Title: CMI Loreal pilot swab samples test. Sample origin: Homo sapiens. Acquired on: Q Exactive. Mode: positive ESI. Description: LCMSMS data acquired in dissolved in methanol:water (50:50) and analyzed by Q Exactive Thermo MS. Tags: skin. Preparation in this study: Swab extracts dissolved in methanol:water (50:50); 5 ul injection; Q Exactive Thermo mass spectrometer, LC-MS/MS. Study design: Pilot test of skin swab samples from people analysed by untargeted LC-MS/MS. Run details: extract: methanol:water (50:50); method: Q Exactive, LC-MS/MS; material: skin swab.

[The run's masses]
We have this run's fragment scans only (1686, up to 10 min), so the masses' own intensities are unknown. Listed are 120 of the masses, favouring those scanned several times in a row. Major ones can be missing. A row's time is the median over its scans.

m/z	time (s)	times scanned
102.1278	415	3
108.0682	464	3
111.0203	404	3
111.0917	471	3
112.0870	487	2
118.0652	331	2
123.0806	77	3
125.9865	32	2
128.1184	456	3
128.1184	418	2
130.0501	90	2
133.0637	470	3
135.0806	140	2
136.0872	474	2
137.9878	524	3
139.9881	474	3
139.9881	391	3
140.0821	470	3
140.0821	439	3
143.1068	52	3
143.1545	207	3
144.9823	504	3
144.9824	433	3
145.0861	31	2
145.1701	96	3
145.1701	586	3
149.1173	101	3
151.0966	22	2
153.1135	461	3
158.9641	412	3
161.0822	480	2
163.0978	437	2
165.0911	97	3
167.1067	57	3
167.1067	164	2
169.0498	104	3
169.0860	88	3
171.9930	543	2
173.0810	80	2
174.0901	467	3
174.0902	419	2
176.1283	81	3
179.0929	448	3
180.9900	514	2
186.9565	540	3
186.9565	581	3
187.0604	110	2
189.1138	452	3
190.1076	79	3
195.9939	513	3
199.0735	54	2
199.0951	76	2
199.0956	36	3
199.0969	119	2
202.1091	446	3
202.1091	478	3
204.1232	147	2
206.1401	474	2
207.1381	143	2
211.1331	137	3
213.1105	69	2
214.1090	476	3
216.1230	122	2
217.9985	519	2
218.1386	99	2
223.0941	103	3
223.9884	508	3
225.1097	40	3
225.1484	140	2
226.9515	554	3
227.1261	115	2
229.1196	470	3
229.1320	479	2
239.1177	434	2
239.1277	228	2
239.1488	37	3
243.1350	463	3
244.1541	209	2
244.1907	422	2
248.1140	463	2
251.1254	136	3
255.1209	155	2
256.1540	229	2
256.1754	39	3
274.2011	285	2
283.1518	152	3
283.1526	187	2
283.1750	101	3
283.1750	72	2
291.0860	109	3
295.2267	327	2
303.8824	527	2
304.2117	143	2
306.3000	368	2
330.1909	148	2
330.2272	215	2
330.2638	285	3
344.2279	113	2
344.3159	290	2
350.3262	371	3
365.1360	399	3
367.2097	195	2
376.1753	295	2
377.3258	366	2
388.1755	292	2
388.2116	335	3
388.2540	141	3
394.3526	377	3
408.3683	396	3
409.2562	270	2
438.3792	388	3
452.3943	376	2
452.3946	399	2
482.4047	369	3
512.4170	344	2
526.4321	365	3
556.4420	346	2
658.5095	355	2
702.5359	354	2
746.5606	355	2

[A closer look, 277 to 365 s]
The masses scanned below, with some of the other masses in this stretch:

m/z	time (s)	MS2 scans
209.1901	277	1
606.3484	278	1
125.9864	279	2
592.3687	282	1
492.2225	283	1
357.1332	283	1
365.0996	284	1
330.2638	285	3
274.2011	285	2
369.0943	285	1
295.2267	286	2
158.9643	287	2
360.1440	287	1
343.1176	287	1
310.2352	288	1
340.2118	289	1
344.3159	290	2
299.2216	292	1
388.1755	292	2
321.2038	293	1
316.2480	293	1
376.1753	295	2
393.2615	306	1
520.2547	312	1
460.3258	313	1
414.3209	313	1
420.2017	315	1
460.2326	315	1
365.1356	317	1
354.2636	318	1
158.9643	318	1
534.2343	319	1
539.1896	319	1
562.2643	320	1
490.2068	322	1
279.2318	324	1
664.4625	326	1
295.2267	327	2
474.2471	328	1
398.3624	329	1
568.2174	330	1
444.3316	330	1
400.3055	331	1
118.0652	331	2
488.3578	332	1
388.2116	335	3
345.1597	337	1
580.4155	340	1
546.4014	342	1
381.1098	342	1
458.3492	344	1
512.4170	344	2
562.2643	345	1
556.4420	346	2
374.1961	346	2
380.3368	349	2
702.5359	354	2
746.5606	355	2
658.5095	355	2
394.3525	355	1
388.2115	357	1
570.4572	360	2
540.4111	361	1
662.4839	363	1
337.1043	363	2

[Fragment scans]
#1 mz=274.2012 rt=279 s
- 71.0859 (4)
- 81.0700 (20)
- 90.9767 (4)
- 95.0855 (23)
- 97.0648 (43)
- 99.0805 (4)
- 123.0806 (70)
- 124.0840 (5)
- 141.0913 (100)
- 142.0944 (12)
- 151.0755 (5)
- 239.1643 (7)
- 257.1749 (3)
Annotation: Ion C14H28NO4+, likely [M+NH4]+ of C14H24O4; structure open. Confidence 0.99.
Peak formulas, by exact mass: 239.1643 C14H23O3+ (loss of H2O + NH3); 141.0913 C8H13O2+; 123.0806 C8H11O+; 99.0805 C6H11O+; 97.0648 C6H9O+; 95.0855 C7H11+; 81.0700 C6H9+

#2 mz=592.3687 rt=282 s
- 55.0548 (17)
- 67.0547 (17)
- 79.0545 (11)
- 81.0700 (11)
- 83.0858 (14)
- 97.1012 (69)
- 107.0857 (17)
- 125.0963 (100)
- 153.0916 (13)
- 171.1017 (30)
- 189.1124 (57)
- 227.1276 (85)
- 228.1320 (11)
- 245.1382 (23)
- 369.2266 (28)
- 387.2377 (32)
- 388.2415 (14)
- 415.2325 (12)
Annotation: Ion C29H54NO11+, likely [M+NH4]+ of C29H50O11; structure open. Confidence 0.98.
Peak formulas, by exact mass: 415.2325 C21H35O8+; 387.2377 C20H35O7+; 369.2266 C20H33O6+; 245.1382 C12H21O5+; 227.1276 C12H19O4+; 189.1124 C9H17O4+; 171.1017 C9H15O3+; 153.0916 C9H13O2+; 125.0963 C8H13O+; 107.0857 C8H11+; 97.1012 C7H13+; 83.0858 C6H11+; 81.0700 C6H9+; 79.0545 C6H7+; 67.0547 C5H7+; 55.0548 C4H7+

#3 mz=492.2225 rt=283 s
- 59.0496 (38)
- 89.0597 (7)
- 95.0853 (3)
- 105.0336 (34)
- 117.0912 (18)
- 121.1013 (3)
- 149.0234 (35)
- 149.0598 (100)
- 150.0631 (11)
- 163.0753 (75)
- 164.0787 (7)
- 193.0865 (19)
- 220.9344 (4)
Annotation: Ion C25H34NO9+, likely [M+NH4]+ of C25H30O9; structure open. Confidence 0.98. Class: Benzene and substituted derivatives.
Peak formulas, by exact mass: 193.0865 C11H13O3+; 163.0753 C10H11O2+; 149.0598 C9H9O2+; 149.0234 C8H5O3+; 117.0912 C6H13O2+; 105.0336 C7H5O+; 89.0597 C4H9O2+; 59.0496 C3H7O+

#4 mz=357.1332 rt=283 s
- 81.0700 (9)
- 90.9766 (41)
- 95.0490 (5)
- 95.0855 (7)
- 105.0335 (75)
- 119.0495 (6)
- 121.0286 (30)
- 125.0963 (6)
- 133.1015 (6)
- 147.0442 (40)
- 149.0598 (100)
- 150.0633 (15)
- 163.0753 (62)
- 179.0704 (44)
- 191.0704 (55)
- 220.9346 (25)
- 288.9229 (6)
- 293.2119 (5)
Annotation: The ion is C20H21O6+. This ion alone may not settle the call. Confidence 0.94.
Peak formulas, by exact mass: 191.0704 C11H11O3+; 179.0704 C10H11O3+; 163.0753 C10H11O2+; 149.0598 C9H9O2+; 147.0442 C9H7O2+; 133.1015 C10H13+; 125.0963 C8H13O+; 121.0286 C7H5O2+; 119.0495 C8H7O+; 105.0335 C7H5O+; 95.0855 C7H11+; 95.0490 C6H7O+; 81.0700 C6H9+

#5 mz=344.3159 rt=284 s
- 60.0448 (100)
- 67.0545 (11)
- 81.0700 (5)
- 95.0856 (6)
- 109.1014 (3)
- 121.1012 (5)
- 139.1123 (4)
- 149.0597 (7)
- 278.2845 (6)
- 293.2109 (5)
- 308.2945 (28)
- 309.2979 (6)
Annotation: Ion C20H42NO3+, likely [M+H]+ of C20H41NO3; structure open. Confidence 0.93.
Peak formulas, by exact mass: 308.2945 C20H38NO+ (loss of 2 H2O); 278.2845 C19H36N+; 121.1012 C9H13+; 95.0856 C7H11+; 81.0700 C6H9+; 67.0545 C5H7+; 60.0448 C2H6NO+

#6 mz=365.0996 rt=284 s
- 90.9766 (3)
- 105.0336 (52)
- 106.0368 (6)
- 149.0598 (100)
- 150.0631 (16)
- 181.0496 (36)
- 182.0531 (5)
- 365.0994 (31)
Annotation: Ion C19H18NaO6+, likely [M+Na]+ of C19H18O6; structure open. Confidence 0.92. Class: Benzene and substituted derivatives. This ion alone may not settle the call.
Peak formulas, by exact mass: 365.0994 precursor; 181.0496 C9H9O4+; 149.0598 C9H9O2+; 105.0336 C7H5O+

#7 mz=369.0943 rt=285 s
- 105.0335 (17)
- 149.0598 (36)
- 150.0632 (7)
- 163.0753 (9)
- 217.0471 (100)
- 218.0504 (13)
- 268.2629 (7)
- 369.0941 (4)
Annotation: Ion C18H18NaO7+, likely [M+Na]+ of C18H18O7; structure open. This ion alone may not settle the call. Confidence 0.90.
Peak formulas, by exact mass: 369.0941 precursor; 217.0471 C10H10NaO4+; 163.0753 C10H11O2+; 149.0598 C9H9O2+; 105.0335 C7H5O+

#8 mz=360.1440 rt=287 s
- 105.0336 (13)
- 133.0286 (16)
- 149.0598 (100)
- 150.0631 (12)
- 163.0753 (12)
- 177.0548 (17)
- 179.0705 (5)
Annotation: Elutes with scan 6, and together they fit one molecule, C19H18O6, as [M+Na]+ there and [M+NH4]+ here. The ion is then C19H22NO6+.
Peak formulas, by exact mass: 179.0705 C10H11O3+; 177.0548 C10H9O3+; 163.0753 C10H11O2+; 149.0598 C9H9O2+; 133.0286 C8H5O2+; 105.0336 C7H5O+
Ranked candidates for C19H18O6 [M+NH4]+: 0.10 2-[2-(2-oxo-2-phenylacetyl)oxyethoxy]ethyl benzoate, O=C(OCCOCCOC(=O)c1ccccc1)C(=O)c1ccccc1; 0.04 O=Cc1ccc(C(=O)OCCOCCOC(=O)c2ccccc2)cc1 (in silico); 0.86 not listed

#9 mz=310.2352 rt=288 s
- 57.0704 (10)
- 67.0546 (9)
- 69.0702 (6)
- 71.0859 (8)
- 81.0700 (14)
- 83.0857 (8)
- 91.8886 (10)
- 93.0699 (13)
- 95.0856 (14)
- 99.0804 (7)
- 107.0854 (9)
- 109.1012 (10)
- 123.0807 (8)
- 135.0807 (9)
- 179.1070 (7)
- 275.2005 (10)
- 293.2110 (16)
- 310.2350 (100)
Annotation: The ion is C16H33NNaO3+. This ion alone may not settle the call. Confidence 0.93.
Peak formulas, by exact mass: 310.2350 precursor; 135.0807 C9H11O+; 123.0807 C8H11O+; 109.1012 C8H13+; 107.0854 C8H11+; 99.0804 C6H11O+; 95.0856 C7H11+; 93.0699 C7H9+; 83.0857 C6H11+; 81.0700 C6H9+; 71.0859 C5H11+; 69.0702 C5H9+; 67.0546 C5H7+; 57.0704 C4H9+

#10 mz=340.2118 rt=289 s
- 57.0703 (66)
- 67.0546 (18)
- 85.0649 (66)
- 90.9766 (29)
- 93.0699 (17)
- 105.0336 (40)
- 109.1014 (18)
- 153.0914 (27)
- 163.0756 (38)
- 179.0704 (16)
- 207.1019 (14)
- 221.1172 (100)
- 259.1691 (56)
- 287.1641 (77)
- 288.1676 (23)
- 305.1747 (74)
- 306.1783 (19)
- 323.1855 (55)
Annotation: The ion is C18H30NO5+. Confidence 0.99.
Peak formulas, by exact mass: 323.1855 C18H27O5+ (loss of NH3); 305.1747 C18H25O4+ (loss of H2O + NH3); 287.1641 C18H23O3+ (loss of 2 H2O + NH3); 259.1691 C17H23O2+; 221.1172 C13H17O3+; 207.1019 C12H15O3+; 179.0704 C10H11O3+; 163.0756 C10H11O2+; 153.0914 C9H13O2+; 109.1014 C8H13+; 105.0336 C7H5O+; 93.0699 C7H9+; 85.0649 C5H9O+; 67.0546 C5H7+; 57.0703 C4H9+

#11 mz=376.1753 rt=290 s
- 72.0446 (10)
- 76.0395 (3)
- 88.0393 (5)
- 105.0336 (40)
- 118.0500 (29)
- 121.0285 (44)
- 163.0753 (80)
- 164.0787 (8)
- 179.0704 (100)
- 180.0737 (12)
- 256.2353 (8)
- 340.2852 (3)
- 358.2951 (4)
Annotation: The ion is C20H26NO6+. Confidence 1.00. Class: Benzene and substituted derivatives.
Peak formulas, by exact mass: 179.0704 C10H11O3+; 163.0753 C10H11O2+; 121.0285 C7H5O2+; 105.0336 C7H5O+

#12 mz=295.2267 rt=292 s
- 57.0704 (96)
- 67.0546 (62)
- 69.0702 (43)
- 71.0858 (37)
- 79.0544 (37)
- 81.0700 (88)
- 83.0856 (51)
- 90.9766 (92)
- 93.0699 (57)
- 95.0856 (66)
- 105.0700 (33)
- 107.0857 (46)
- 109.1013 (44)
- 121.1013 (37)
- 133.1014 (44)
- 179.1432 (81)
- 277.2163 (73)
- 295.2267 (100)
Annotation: The ion is C18H31O3+. Confidence 1.00.
Peak formulas, by exact mass: 295.2267 precursor; 277.2163 C18H29O2+ (loss of H2O); 179.1432 C12H19O+; 133.1014 C10H13+; 121.1013 C9H13+; 109.1013 C8H13+; 107.0857 C8H11+; 105.0700 C8H9+; 95.0856 C7H11+; 93.0699 C7H9+; 83.0856 C6H11+; 81.0700 C6H9+; 79.0544 C6H7+; 71.0858 C5H11+; 69.0702 C5H9+; 67.0546 C5H7+; 57.0704 C4H9+

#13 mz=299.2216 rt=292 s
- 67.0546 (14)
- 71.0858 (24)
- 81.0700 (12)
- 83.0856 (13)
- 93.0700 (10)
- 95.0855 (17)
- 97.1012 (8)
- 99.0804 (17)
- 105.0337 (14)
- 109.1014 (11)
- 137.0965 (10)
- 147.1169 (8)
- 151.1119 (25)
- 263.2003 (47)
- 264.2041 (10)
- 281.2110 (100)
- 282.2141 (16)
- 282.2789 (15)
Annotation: Ion C17H31O4+, likely [M+H]+ of C17H30O4; structure open. Confidence 0.83.
Peak formulas, by exact mass: 281.2110 C17H29O3+ (loss of H2O); 263.2003 C17H27O2+ (loss of 2 H2O); 151.1119 C10H15O+; 147.1169 C11H15+; 137.0965 C9H13O+; 109.1014 C8H13+; 105.0337 C7H5O+; 99.0804 C6H11O+; 97.1012 C7H13+; 95.0855 C7H11+; 93.0700 C7H9+; 83.0856 C6H11+; 81.0700 C6H9+; 71.0858 C5H11+; 67.0546 C5H7+

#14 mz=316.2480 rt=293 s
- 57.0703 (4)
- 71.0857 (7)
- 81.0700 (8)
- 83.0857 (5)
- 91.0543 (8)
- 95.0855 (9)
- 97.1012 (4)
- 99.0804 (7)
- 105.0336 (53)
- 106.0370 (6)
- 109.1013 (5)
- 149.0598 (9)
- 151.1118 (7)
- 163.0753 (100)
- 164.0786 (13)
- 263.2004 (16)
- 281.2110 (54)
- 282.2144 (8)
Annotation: Elutes with scan 13, and the two masses fit one molecule, C17H30O4, as [M+H]+ there and [M+NH4]+ here. So this ion is probably C17H34NO4+.
Peak formulas, by exact mass: 281.2110 C17H29O3+ (loss of H2O + NH3); 263.2004 C17H27O2+ (loss of 2 H2O + NH3); 163.0753 C10H11O2+; 151.1118 C10H15O+; 149.0598 C9H9O2+; 109.1013 C8H13+; 105.0336 C7H5O+; 99.0804 C6H11O+; 97.1012 C7H13+; 95.0855 C7H11+; 91.0543 C7H7+; 83.0857 C6H11+; 81.0700 C6H9+; 71.0857 C5H11+; 57.0703 C4H9+

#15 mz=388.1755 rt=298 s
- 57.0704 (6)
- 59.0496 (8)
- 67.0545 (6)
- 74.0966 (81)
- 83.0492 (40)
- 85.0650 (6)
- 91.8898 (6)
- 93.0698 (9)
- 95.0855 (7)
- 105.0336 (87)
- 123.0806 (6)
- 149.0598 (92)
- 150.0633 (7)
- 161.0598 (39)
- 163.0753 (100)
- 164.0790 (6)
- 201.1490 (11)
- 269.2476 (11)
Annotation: Ion C21H26NO6+, likely [M+H]+ of C21H25NO6; structure open. Confidence 0.70.
Peak formulas, by exact mass: 201.1490 C11H21O3+; 163.0753 C10H11O2+; 161.0598 C10H9O2+; 149.0598 C9H9O2+; 123.0806 C8H11O+; 105.0336 C7H5O+; 95.0855 C7H11+; 93.0698 C7H9+; 85.0650 C5H9O+; 83.0492 C5H7O+; 74.0966 C4H12N+; 67.0545 C5H7+; 59.0496 C3H7O+; 57.0704 C4H9+

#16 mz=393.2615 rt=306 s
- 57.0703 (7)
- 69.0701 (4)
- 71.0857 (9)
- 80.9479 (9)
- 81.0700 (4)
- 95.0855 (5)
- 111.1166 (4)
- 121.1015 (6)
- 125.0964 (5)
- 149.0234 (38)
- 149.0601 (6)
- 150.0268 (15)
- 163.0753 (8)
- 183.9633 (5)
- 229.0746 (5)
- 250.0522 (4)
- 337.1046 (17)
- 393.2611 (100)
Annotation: The ion is C21H38NaO5+. This ion alone may not settle the call.

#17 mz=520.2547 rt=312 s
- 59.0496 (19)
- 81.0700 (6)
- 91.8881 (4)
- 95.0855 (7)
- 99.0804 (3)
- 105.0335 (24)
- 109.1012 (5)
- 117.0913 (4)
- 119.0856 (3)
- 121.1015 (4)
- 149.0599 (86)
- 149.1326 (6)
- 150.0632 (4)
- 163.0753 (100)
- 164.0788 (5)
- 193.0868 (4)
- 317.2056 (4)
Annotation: Tentative composition C27H38NO9+. Confidence 0.56.
Peak formulas, by exact mass: 163.0753 C10H11O2+; 149.1326 C11H17+; 149.0599 C9H9O2+; 109.1012 C8H13+; 105.0335 C7H5O+; 95.0855 C7H11+; 81.0700 C6H9+; 59.0496 C3H7O+

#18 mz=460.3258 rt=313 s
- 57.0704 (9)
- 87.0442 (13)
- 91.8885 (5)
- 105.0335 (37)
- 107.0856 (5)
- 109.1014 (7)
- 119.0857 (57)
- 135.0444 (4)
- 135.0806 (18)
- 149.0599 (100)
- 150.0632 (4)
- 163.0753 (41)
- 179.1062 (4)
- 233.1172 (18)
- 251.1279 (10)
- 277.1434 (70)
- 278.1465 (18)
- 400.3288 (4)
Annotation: Low-mass fragments fit 135.0806 C9H11O+, 119.0857 C9H11+, 109.1014 C8H13+, 87.0442 C4H7O2+, 57.0704 C4H9+. Ranked ion formulas (unconfirmed): C24H46NO7+, score 0.24. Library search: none.

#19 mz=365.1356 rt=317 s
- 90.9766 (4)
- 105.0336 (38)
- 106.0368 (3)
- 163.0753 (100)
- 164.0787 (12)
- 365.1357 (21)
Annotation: Tentatively Di(propylene glycol) dibenzoate, CC(COCC(C)OC(=O)c1ccccc1)OC(=O)c1ccccc1 (C20H22O5, [M+Na]+). Confidence 0.52.
Peak formulas, by exact mass: 365.1357 precursor; 163.0753 C10H11O2+; 105.0336 C7H5O+
Ranked candidates for C20H22O5 [M+Na]+: 0.52 Di(propylene glycol) dibenzoate, CC(COCC(C)OC(=O)c1ccccc1)OC(=O)c1ccccc1; 0.07 3-(3-benzoyloxypropoxy)propyl benzoate, O=C(OCCCOCCCOC(=O)c1ccccc1)c1ccccc1; 0.41 not listed

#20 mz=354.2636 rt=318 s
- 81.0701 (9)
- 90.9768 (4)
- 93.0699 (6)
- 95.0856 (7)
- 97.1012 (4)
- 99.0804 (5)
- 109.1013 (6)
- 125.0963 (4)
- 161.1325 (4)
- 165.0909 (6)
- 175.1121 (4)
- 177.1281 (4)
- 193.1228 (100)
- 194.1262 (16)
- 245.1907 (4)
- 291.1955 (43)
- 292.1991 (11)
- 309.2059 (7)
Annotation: Ion C20H36NO4+, likely [M+NH4]+ of C20H32O4; structure open. Confidence 0.87.
Peak formulas, by exact mass: 309.2059 C18H29O4+ (loss of C2H7N); 291.1955 C18H27O3+; 193.1228 C12H17O2+; 177.1281 C12H17O+; 165.0909 C10H13O2+; 125.0963 C8H13O+; 109.1013 C8H13+; 99.0804 C6H11O+; 95.0856 C7H11+; 93.0699 C7H9+; 81.0701 C6H9+

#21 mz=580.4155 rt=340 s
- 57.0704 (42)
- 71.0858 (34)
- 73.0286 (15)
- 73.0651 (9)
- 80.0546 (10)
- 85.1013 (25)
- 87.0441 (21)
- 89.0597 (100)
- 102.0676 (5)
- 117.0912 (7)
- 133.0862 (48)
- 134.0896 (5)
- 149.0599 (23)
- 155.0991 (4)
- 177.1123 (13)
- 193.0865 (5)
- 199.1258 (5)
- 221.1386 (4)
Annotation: Low-mass fragments fit 133.0862 C6H13O3+, 117.0912 C6H13O2+, 89.0597 C4H9O2+, 87.0441 C4H7O2+, 85.1013 C6H13+, 73.0651 C4H9O+, 73.0286 C3H5O2+, 71.0858 C5H11+, 57.0704 C4H9+. No confident formula. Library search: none.

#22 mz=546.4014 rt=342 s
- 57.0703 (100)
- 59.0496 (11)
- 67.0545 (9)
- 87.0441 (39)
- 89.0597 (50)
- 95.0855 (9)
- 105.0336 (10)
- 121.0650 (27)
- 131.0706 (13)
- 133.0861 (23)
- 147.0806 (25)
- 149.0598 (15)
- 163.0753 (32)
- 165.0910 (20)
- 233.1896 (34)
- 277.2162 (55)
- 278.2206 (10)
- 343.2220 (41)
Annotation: Low-mass fragments fit 133.0861 C6H13O3+, 131.0706 C6H11O3+, 121.0650 C8H9O+, 95.0855 C7H11+, 89.0597 C4H9O2+, 87.0441 C4H7O2+, 67.0545 C5H7+, 59.0496 C3H7O+, 57.0703 C4H9+. Ranked ion formulas (unconfirmed): C29H56NO8+, score 0.12. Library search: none.

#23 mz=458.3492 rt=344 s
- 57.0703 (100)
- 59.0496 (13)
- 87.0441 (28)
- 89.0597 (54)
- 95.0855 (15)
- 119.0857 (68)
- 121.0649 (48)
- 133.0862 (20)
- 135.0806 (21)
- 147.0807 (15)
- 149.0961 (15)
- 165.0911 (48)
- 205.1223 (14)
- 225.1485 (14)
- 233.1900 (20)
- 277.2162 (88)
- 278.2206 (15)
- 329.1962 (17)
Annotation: Low-mass fragments fit 165.0911 C10H13O2+, 149.0961 C10H13O+, 135.0806 C9H11O+, 133.0862 C6H13O3+, 121.0649 C8H9O+, 119.0857 C9H11+, 95.0855 C7H11+, 89.0597 C4H9O2+, 87.0441 C4H7O2+, 59.0496 C3H7O+, 57.0703 C4H9+. No confident formula. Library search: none.

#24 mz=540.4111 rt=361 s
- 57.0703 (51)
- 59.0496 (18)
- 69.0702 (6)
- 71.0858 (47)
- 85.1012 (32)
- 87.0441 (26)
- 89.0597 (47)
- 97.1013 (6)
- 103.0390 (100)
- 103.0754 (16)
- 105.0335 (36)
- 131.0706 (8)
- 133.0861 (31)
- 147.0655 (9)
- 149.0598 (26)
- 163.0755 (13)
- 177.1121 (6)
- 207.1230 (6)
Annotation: Tentatively CCCCCCCCCCCCCOCCOCCOCCOCCOCCOCCOCC(=O)O or a related isomer (C27H54O9, [M+NH4]+). Confidence 0.66.
Peak formulas, by exact mass: 207.1230 C9H19O5+; 177.1121 C8H17O4+; 163.0755 C10H11O2+; 149.0598 C9H9O2+; 147.0655 C6H11O4+; 133.0861 C6H13O3+; 131.0706 C6H11O3+; 105.0335 C7H5O+; 103.0754 C5H11O2+; 103.0390 C4H7O3+; 97.1013 C7H13+; 89.0597 C4H9O2+; 87.0441 C4H7O2+; 85.1012 C6H13+; 71.0858 C5H11+; 69.0702 C5H9+; 59.0496 C3H7O+; 57.0703 C4H9+

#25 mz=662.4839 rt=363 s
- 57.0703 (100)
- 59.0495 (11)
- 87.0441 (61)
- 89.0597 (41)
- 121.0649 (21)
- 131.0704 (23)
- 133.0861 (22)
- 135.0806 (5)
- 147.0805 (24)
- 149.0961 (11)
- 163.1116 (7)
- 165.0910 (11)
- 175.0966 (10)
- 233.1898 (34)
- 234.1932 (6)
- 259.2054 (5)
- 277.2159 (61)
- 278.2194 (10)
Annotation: Ion C35H68NO10+, likely [M+NH4]+ of C35H64O10; structure open. Confidence 0.93.
Peak formulas, by exact mass: 277.2159 C18H29O2+; 259.2054 C18H27O+; 233.1898 C16H25O+; 175.0966 C8H15O4+; 165.0910 C10H13O2+; 163.1116 C11H15O+; 149.0961 C10H13O+; 147.0805 C10H11O+; 135.0806 C9H11O+; 131.0704 C6H11O3+; 121.0649 C8H9O+; 87.0441 C4H7O2+; 59.0495 C3H7O+; 57.0703 C4H9+

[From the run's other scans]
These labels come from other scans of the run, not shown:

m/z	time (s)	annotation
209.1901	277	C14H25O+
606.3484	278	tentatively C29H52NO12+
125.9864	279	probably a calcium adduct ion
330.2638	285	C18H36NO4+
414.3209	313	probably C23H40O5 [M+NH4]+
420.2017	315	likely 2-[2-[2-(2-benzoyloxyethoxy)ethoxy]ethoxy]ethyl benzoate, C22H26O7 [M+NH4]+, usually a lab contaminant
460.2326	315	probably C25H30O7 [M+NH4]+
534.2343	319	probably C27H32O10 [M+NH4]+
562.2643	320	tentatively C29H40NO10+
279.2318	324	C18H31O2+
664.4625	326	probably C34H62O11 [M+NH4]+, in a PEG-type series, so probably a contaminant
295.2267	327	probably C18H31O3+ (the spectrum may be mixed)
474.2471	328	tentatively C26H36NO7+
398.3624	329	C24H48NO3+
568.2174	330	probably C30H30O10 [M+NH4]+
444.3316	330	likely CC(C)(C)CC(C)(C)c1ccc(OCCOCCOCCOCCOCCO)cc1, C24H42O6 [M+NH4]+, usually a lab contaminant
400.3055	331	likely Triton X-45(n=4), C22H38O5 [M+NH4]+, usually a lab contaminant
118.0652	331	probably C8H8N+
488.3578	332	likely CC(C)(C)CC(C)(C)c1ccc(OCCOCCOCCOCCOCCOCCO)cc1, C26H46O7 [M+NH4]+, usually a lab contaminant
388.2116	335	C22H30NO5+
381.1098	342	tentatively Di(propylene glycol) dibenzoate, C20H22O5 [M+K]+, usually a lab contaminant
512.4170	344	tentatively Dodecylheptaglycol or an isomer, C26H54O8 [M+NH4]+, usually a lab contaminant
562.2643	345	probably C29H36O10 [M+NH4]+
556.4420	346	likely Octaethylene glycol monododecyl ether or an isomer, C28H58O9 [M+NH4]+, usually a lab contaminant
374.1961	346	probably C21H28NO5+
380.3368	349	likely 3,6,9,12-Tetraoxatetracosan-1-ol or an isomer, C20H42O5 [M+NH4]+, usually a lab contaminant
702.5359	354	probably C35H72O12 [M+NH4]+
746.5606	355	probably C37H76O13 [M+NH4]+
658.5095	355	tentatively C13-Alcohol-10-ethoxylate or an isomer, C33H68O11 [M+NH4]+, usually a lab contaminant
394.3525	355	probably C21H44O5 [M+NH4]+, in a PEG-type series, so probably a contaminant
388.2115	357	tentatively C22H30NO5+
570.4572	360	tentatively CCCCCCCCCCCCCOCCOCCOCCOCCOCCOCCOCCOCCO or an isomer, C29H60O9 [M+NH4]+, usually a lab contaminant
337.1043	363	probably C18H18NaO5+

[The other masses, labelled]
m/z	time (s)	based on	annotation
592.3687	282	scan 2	probably C29H50O11 [M+NH4]+
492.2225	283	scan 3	probably C25H30O9 [M+NH4]+
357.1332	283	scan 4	probably C20H21O6+
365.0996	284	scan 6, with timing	probably [M+Na]+ of the molecule that gives 360.1440 (C19H18O6)
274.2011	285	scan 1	probably C14H24O4 [M+NH4]+
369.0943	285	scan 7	probably C18H18O7 [M+Na]+
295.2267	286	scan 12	C18H31O3+
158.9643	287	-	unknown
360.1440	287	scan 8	probably C19H18O6 [M+NH4]+
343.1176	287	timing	probably [M+H]+ of the molecule that gives 360.1440 (C19H18O6)
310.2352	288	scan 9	probably C16H33NNaO3+
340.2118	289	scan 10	C18H30NO5+
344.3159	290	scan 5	probably C20H41NO3 [M+H]+
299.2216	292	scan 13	probably C17H30O4 [M+H]+
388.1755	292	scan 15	probably C21H25NO6 [M+H]+
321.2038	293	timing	probably [M+Na]+ of the molecule that gives 299.2216 (C17H30O4)
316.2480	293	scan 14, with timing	probably [M+NH4]+ of the molecule that gives 299.2216 (C17H30O4)
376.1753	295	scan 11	C20H26NO6+
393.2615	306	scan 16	probably C21H38NaO5+
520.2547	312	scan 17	tentatively C27H38NO9+
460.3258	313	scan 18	unknown
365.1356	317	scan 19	tentatively Di(propylene glycol) dibenzoate, C20H22O5 [M+Na]+, usually a lab contaminant
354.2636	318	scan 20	probably C20H32O4 [M+NH4]+
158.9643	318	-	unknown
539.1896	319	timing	probably [M+Na]+ of the molecule that gives 534.2343 (C27H32O10)
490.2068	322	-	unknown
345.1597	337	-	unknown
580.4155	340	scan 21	unknown
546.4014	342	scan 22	unknown
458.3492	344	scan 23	unknown
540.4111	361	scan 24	tentatively CCCCCCCCCCCCCOCCOCCOCCOCCOCCOCCOCC(=O)O or an isomer, C27H54O9 [M+NH4]+, usually a lab contaminant
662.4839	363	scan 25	probably C35H64O10 [M+NH4]+, in a PEG-type series, so probably a contaminant

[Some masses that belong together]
- At 287 s, 3 masses probably come from one molecule, C19H18O6: 360.1440 [M+NH4]+, 343.1176 [M+H]+ and 365.0996 [M+Na]+.
- At 292 s, 3 masses probably come from one molecule, C17H30O4: 299.2216 [M+H]+, 321.2038 [M+Na]+ and 316.2480 [M+NH4]+.
- At 319 s, 2 masses probably come from one molecule, C27H32O10: 534.2343 [M+NH4]+ and 539.1896 [M+Na]+.